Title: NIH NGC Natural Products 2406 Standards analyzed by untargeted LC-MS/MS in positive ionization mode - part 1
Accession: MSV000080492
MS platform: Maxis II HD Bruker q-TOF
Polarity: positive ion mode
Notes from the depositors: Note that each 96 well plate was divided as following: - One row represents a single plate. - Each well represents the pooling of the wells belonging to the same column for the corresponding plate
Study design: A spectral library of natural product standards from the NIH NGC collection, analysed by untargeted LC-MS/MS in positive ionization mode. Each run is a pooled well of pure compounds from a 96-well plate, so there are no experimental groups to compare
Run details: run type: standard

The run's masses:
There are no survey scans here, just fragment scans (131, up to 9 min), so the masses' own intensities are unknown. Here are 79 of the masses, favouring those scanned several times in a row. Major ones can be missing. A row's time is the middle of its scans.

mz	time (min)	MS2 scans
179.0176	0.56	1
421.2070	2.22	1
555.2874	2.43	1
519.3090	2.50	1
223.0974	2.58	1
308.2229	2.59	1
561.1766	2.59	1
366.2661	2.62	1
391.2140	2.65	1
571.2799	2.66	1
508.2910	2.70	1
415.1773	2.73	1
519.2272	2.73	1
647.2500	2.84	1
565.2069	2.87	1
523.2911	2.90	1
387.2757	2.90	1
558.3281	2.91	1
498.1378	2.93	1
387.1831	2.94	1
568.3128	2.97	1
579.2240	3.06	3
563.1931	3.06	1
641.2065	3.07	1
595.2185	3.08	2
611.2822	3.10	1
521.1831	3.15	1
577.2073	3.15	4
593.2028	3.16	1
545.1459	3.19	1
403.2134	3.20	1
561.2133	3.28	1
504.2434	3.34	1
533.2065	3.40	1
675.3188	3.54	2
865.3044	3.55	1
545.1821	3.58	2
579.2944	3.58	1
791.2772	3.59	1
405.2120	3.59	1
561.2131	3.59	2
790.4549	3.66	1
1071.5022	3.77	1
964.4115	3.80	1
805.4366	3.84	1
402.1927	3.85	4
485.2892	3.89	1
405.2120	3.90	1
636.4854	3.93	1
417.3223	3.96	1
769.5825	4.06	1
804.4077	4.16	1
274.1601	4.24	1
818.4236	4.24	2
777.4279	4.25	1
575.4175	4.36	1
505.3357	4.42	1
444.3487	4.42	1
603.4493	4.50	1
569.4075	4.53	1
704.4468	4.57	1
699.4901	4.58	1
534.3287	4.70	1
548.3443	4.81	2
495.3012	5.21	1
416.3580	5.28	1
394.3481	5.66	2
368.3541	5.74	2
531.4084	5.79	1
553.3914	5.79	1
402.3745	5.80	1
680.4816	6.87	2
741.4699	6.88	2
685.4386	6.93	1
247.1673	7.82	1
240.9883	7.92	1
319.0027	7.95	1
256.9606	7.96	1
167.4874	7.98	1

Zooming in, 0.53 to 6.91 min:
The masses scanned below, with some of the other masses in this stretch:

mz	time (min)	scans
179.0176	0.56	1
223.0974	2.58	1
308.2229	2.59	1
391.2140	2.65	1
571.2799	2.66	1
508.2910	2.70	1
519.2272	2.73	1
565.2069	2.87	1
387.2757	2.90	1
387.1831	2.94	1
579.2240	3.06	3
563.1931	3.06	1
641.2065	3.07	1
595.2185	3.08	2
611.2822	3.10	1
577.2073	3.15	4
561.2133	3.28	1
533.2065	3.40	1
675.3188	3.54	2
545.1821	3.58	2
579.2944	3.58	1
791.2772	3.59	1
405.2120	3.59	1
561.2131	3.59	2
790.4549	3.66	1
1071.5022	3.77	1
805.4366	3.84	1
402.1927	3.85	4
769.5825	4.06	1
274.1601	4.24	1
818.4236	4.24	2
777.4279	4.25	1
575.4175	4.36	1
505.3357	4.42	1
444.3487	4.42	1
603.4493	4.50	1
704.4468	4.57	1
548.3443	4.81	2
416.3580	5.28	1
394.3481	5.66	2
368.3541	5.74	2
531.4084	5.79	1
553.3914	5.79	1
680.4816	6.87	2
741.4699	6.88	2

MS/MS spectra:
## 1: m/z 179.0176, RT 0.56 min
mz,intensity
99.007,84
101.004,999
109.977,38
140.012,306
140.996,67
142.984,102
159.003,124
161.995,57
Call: Tentative composition C4H12NaO2S2+. A better scan would help confirm this. (p = 0.65).
Peak formulas, by exact mass:
  101.004 = C2H6NaOS+ (loss of C2H6OS)

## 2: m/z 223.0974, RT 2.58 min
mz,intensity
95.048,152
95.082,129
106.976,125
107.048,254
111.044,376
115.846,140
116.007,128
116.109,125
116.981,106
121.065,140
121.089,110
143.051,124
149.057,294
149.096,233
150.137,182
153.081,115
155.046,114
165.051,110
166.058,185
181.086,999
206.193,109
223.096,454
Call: Composition C12H15O4+; not identified further. (p = 0.91).
Peak formulas, by exact mass:
  95.048 = C6H7O+ (loss of C6H8O3)
  107.048 = C7H7O+ (loss of C5H8O3)
  111.044 = C6H7O2+ (loss of C6H8O2)
  121.065 = C8H9O+ (loss of C4H6O3)
  143.051 = C10H7O+
  149.096 = C10H13O+ (loss of C2H2O3)
  181.086 = C10H13O3+ (loss of C2H2O)
  223.096 = C12H15O4+ precursor

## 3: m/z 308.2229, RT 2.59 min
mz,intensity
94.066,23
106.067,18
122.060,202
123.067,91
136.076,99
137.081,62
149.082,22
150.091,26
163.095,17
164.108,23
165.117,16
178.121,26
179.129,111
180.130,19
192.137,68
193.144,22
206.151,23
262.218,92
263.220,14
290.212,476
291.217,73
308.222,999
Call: Ion C18H30NO3+, likely [M+H]+ of C18H29NO3; structure open. (p = 0.98).
Peak formulas, by exact mass:
  94.066 = C6H8N+
  122.060 = C7H8NO+ (loss of C11H22O2)
  136.076 = C8H10NO+ (loss of C10H20O2)
  150.091 = C9H12NO+ (loss of C9H18O2)
  164.108 = C10H14NO+ (loss of C8H16O2)
  178.121 = C11H16NO+ (loss of C7H14O2)
  192.137 = C12H18NO+ (loss of C6H12O2)
  262.218 = C17H28NO+ (loss of CH2O2)
  290.212 = C18H28NO2+ (loss of H2O)
  308.222 = C18H30NO3+ precursor

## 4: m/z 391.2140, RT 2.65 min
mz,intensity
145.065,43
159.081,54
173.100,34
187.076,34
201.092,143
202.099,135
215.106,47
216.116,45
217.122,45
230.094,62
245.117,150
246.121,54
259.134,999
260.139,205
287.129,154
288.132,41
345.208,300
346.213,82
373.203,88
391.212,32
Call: Ion C22H31O6+, likely [M+H]+ of C22H30O6; structure open. (p = 0.90).
Peak formulas, by exact mass:
  145.065 = C10H9O+
  159.081 = C11H11O+
  201.092 = C13H13O2+ (loss of C9H18O4)
  215.106 = C14H15O2+ (loss of C8H16O4)
  217.122 = C14H17O2+ (loss of C8H14O4)
  245.117 = C15H17O3+ (loss of C7H14O3)
  259.134 = C16H19O3+ (loss of C6H12O3)
  287.129 = C17H19O4+ (loss of C5H12O2)
  345.208 = C21H29O4+ (loss of CH2O2)
  373.203 = C22H29O5+ (loss of H2O)
  391.212 = C22H31O6+ precursor

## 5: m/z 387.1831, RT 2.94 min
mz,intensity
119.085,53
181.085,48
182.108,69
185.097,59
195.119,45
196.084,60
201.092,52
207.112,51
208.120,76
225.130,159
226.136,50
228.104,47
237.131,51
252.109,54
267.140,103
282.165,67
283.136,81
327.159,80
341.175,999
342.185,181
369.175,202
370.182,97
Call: Tentative composition C22H27O6+. A better scan would help confirm this. (p = 0.72).
Peak formulas, by exact mass:
  119.085 = C9H11+
  181.085 = C10H13O3+
  185.097 = C13H13O+
  195.119 = C15H15+ (loss of C7H12O6)
  201.092 = C13H13O2+ (loss of C9H14O4)
  225.130 = C16H17O+ (loss of C6H10O5)
  237.131 = C10H21O6+ (loss of C12H6)
  267.140 = C18H19O2+ (loss of C4H8O4)
  283.136 = C18H19O3+ (loss of C4H8O3)
  327.159 = C20H23O4+ (loss of C2H4O2)
  341.175 = C21H25O4+ (loss of CH2O2)
Structure candidates for C22H26O6 [M+H]+, most likely first:
  COc1ccc(C(=O)C2COC(c3ccc(OC)c(OC)c3)C2C)cc1OC (10%)
  1,4-bis(3,4-dimethoxyphenyl)-2,3-dimethylbutane-1,4-dione, COc1ccc(C(=O)C(C)C(C)C(=O)c2ccc(OC)c(OC)c2)cc1OC (6%)
  COc1ccc(C2OC(c3ccc4c(c3OC)OCO4)C(C)C2C)cc1OC (3%)
  other (81%)

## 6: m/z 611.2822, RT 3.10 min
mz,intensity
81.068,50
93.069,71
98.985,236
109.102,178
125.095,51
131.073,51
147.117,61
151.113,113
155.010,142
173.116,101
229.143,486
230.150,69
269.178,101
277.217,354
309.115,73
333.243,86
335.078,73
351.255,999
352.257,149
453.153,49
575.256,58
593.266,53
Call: A weak lead: LPI 18:3;O, C27H47O13P, [M+H]+. (p = 0.69).
Peak formulas, by exact mass:
  81.068 = C6H9+
  93.069 = C7H9+
  98.985 = H4O4P+
  109.102 = C8H13+
  125.095 = C8H13O+
  147.117 = C11H15+
  151.113 = C10H15O+
  155.010 = C3H8O5P+
  173.116 = C9H17O3+
  229.143 = C12H21O4+
  277.217 = C18H29O2+
  333.243 = C21H33O3+
  351.255 = C21H35O4+
  453.153 = C18H30O11P+ (loss of C9H18O2)
  575.256 = C27H44O11P+ (loss of 2 H2O)
  593.266 = C27H46O12P+ (loss of H2O)

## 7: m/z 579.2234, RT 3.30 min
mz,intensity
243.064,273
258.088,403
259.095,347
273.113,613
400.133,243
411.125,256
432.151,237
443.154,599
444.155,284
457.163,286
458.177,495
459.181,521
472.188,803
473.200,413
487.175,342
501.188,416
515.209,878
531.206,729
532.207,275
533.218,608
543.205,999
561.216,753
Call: Tentative composition C32H35O10+. (p = 0.55).
Peak formulas, by exact mass:
  243.064 = C14H11O4+
  259.095 = C15H15O4+
  273.113 = C16H17O4+
  411.125 = C19H23O10+ (loss of C13H12)
  443.154 = C27H23O6+ (loss of C5H12O4)
  457.163 = C28H25O6+ (loss of C4H10O4)
  459.181 = C28H27O6+ (loss of C4H8O4)
  473.200 = C29H29O6+ (loss of C3H6O4)
  487.175 = C29H27O7+ (loss of C3H8O3)
  501.188 = C30H29O7+ (loss of C2H6O3)
  515.209 = C31H31O7+ (loss of CH2O2 + H2O)
  531.206 = C31H31O8+ (loss of CH4O2)
  533.218 = C31H33O8+ (loss of CH2O2)
  543.205 = C32H31O8+ (loss of 2 H2O)
  561.216 = C32H33O9+ (loss of H2O)

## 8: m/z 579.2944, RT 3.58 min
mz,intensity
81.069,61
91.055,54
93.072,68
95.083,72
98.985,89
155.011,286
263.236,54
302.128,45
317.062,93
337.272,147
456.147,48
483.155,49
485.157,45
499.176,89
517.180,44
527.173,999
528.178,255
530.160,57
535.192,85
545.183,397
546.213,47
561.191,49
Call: Tentative composition C27H48O11P+. Another ion of the same compound would help confirm this. Some main peaks are unassigned, so the spectrum may be mixed.

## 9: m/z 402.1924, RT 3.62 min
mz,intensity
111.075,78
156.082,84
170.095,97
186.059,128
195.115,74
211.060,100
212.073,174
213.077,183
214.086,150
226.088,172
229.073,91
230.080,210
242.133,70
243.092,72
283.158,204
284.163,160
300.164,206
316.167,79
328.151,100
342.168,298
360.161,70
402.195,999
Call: Tentative composition C22H28NO6+. A better scan would help confirm this. (p = 0.70).
Peak formulas, by exact mass:
  156.082 = C11H10N+
  170.095 = C12H12N+
  195.115 = C15H15+
  211.060 = C10H11O5+ (loss of C12H17NO)
  213.077 = C10H13O5+ (loss of C12H15NO)
  214.086 = C13H12NO2+ (loss of C9H16O4)
  226.088 = C14H12NO2+ (loss of C8H16O4)
  230.080 = C13H12NO3+ (loss of C9H16O3)
  284.163 = C18H22NO2+ (loss of C4H6O4)
  328.151 = C19H22NO4+ (loss of C3H6O2)
  342.168 = C20H24NO4+ (loss of C2H4O2)
  402.195 = C22H28NO6+ precursor
Structure candidates for C22H27NO6 [M+H]+, most likely first:
  CCC(C)C=C(C)C=Cc1cc2c(cn1)C(=O)C(C)(OC(C)=O)C2(O)C(=O)OC (16%)
  CCC(C)C=C(C)C=Cc1cc2c(cn1)C(=O)C(C)(O)C2(OC(C)=O)C(=O)OC (in silico) (3%)
  other (81%)

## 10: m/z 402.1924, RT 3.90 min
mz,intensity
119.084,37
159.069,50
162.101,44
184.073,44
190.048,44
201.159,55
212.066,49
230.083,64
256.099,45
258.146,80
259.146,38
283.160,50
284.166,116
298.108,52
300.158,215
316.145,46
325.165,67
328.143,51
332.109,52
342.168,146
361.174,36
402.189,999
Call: Ion C22H28NO6+, likely [M+H]+ of C22H27NO6; structure open. A better scan would help confirm this. (p = 0.74).
Peak formulas, by exact mass:
  119.084 = C9H11+
  230.083 = C13H12NO3+ (loss of C9H16O3)
  256.099 = C15H14NO3+ (loss of C7H14O3)
  259.146 = C20H19+
  284.166 = C18H22NO2+ (loss of C4H6O4)
  298.108 = C17H16NO4+ (loss of C5H12O2)
  300.158 = C18H22NO3+ (loss of C4H6O3)
  325.165 = C17H25O6+ (loss of C5H3N)
  332.109 = C17H18NO6+ (loss of C5H10)
  342.168 = C20H24NO4+ (loss of C2H4O2)
  402.189 = C22H28NO6+ precursor
Structure candidates for C22H27NO6 [M+H]+, most likely first:
  CCC(C)C=C(C)C=Cc1cc2c(cn1)C(=O)C(C)(OC(C)=O)C2(O)C(=O)OC (18%)
  other (82%)

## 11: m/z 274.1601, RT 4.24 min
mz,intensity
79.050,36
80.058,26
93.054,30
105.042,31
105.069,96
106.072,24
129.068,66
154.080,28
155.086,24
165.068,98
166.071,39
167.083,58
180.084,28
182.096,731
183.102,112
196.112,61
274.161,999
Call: Ion C20H20N+, likely [M+H]+ of C20H19N; structure open. (p = 0.96).
Peak formulas, by exact mass:
  105.069 = C8H9+ (loss of C12H11N)
  165.068 = C13H9+ (loss of C7H11N)
  182.096 = C13H12N+ (loss of C7H8)
  196.112 = C14H14N+ (loss of C6H6)
  274.161 = C20H20N+ precursor

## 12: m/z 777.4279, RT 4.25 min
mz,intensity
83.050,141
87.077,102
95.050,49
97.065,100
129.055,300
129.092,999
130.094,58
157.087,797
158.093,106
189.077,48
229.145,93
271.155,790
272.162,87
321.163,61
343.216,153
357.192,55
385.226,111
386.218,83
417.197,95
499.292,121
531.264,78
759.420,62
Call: Composition C38H65O16+; not identified further. (p = 0.98).
Peak formulas, by exact mass:
  83.050 = C5H7O+
  95.050 = C6H7O+
  97.065 = C6H9O+
  129.055 = C6H9O3+
  129.092 = C7H13O2+
  157.087 = C8H13O3+
  189.077 = C8H13O5+
  229.145 = C12H21O4+
  271.155 = C14H23O5+
  321.163 = C25H21+
  357.192 = C18H29O7+
  385.226 = C20H33O7+
  417.197 = C16H33O12+
  499.292 = C26H43O9+
  531.264 = C22H43O14+
  759.420 = C38H63O15+ (loss of H2O)

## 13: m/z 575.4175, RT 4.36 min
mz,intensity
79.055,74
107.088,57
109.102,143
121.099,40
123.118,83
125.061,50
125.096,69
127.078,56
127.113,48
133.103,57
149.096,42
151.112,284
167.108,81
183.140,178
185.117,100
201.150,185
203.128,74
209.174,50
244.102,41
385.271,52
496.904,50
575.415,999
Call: Ion C29H60NaO9+, likely [M+Na]+ of C29H60O9; structure open. Another ion of the same compound would help confirm this. (p = 0.76).
Peak formulas, by exact mass:
  79.055 = C6H7+
  109.102 = C8H13+
  123.118 = C9H15+
  125.061 = C7H9O2+
  125.096 = C8H13O+
  127.113 = C8H15O+
  133.103 = C10H13+
  149.096 = C10H13O+
  151.112 = C10H15O+
  167.108 = C10H15O2+
  183.140 = C11H19O2+
  201.150 = C11H21O3+
  203.128 = C10H19O4+
  575.415 = C29H60NaO9+ precursor

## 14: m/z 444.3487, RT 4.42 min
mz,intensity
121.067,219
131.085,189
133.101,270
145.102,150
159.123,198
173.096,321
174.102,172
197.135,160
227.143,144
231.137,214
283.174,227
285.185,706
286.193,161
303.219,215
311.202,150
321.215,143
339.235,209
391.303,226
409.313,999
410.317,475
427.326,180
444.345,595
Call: Tentative composition C28H46NO3+. (p = 0.64).
Peak formulas, by exact mass:
  131.085 = C10H11+
  133.101 = C10H13+
  145.102 = C11H13+
  173.096 = C12H13O+
  197.135 = C15H17+
  227.143 = C16H19O+
  231.137 = C15H19O2+
  285.185 = C19H25O2+ (loss of C9H21NO)
  391.303 = C28H39O+ (loss of 2 H2O + NH3)
  409.313 = C28H41O2+ (loss of H2O + NH3)
  427.326 = C28H43O3+ (loss of NH3)
  444.345 = C28H46NO3+ precursor

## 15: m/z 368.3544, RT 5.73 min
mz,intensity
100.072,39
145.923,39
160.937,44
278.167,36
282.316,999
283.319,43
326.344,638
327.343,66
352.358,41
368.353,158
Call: Composition C23H46NO2+; not identified further. (p = 0.99).
Peak formulas, by exact mass:
  282.316 = C19H40N+ (loss of C4H6O2)
  326.344 = C21H44NO+ (loss of C2H2O)
  368.353 = C23H46NO2+ precursor

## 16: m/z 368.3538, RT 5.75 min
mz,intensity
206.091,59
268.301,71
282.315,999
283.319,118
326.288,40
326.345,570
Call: Composition C23H46NO2+; not identified further. (p = 0.99).
Peak formulas, by exact mass:
  268.301 = C18H38N+ (loss of C5H8O2)
  282.315 = C19H40N+ (loss of C4H6O2)
  326.345 = C21H44NO+ (loss of C2H2O)

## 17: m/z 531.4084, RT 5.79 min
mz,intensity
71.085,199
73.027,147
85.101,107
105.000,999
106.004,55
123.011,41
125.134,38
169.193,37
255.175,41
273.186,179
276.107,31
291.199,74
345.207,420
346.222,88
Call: Ion C30H59O5S+, likely [M+H]+ of C30H58O5S; structure open. (p = 0.96).
Peak formulas, by exact mass:
  71.085 = C5H11+
  73.027 = C3H5O2+
  85.101 = C6H13+
  105.000 = C3H5O2S+
  123.011 = C3H7O3S+
  345.207 = C18H33O4S+ (loss of C12H26O)
Structure candidates for C30H58O5S [M+H]+, most likely first:
  Didodecyl 3,3'-sulphinylbispropionate, CCCCCCCCCCCCOC(=O)CC[S+]([O-])CCC(=O)OCCCCCCCCCCCC (44%)
  CCCCCCCCCCCCOC(=O)CCSCCC(=O)OCCCCCCC(O)CCCCC (4%)
  CCCCCCCCCCCCOC(=O)CCSCC(O)C(=O)OCCCCCCCCCCCC (3%)
  CCCCCCCCCCCCOC(=O)CCSCCC(=O)OCCCCCCCCCCCCO (in silico) (3%)
  other (46%)

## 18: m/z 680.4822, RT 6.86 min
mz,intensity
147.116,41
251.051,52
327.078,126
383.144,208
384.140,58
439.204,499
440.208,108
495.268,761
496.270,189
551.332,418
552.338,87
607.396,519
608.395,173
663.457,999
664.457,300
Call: Composition C42H67NO4P+; not identified further. (p = 0.94).
Peak formulas, by exact mass:
  147.116 = C11H15+
  383.144 = C22H24O4P+
  384.140 = C21H23NO4P+
  439.204 = C26H32O4P+
  495.268 = C30H40O4P+ (loss of C12H27N)
  551.332 = C34H48O4P+ (loss of C8H19N)
  607.396 = C38H56O4P+ (loss of C4H11N)
  663.457 = C42H64O4P+ (loss of NH3)
  664.457 = C41H63NO4P+ (loss of CH4)

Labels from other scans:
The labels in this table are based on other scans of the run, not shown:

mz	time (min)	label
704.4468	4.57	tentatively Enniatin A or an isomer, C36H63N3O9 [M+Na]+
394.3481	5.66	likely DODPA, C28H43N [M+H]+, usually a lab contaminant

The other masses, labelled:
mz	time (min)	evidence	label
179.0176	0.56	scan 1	tentatively C4H12NaO2S2+
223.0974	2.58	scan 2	C12H15O4+
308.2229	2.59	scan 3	probably C18H29NO3 [M+H]+
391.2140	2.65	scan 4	probably C22H30O6 [M+H]+
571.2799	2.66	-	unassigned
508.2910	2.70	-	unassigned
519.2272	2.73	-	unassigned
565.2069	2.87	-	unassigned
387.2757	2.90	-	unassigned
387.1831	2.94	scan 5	tentatively C22H27O6+
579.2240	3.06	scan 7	tentatively C32H35O10+
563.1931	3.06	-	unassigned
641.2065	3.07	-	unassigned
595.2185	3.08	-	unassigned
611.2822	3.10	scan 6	tentatively LPI 18:3;O, C27H47O13P [M+H]+
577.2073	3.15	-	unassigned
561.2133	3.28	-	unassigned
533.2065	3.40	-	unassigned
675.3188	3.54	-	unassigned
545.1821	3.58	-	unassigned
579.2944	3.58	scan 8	tentatively C27H48O11P+ (the spectrum may be mixed)
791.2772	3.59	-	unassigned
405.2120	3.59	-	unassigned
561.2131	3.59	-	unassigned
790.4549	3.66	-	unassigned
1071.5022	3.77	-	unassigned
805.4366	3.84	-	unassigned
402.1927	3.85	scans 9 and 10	probably C22H27NO6 [M+H]+
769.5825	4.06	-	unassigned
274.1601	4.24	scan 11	probably C20H19N [M+H]+
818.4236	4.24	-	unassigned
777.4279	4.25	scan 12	C38H65O16+
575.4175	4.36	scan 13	probably C29H60O9 [M+Na]+
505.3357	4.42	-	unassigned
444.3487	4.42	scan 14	tentatively C28H46NO3+
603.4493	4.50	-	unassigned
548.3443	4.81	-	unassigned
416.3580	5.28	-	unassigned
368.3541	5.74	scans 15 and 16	C23H46NO2+
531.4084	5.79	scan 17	probably C30H58O5S [M+H]+
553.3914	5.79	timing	probably [M+Na]+ of the molecule that gives 531.4084 (C30H58O5S)
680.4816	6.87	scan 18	C42H67NO4P+
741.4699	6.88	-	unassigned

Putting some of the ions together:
- At 5.79 min, 2 masses probably come from one molecule, C30H58O5S: 531.4084 [M+H]+ and 553.3914 [M+Na]+.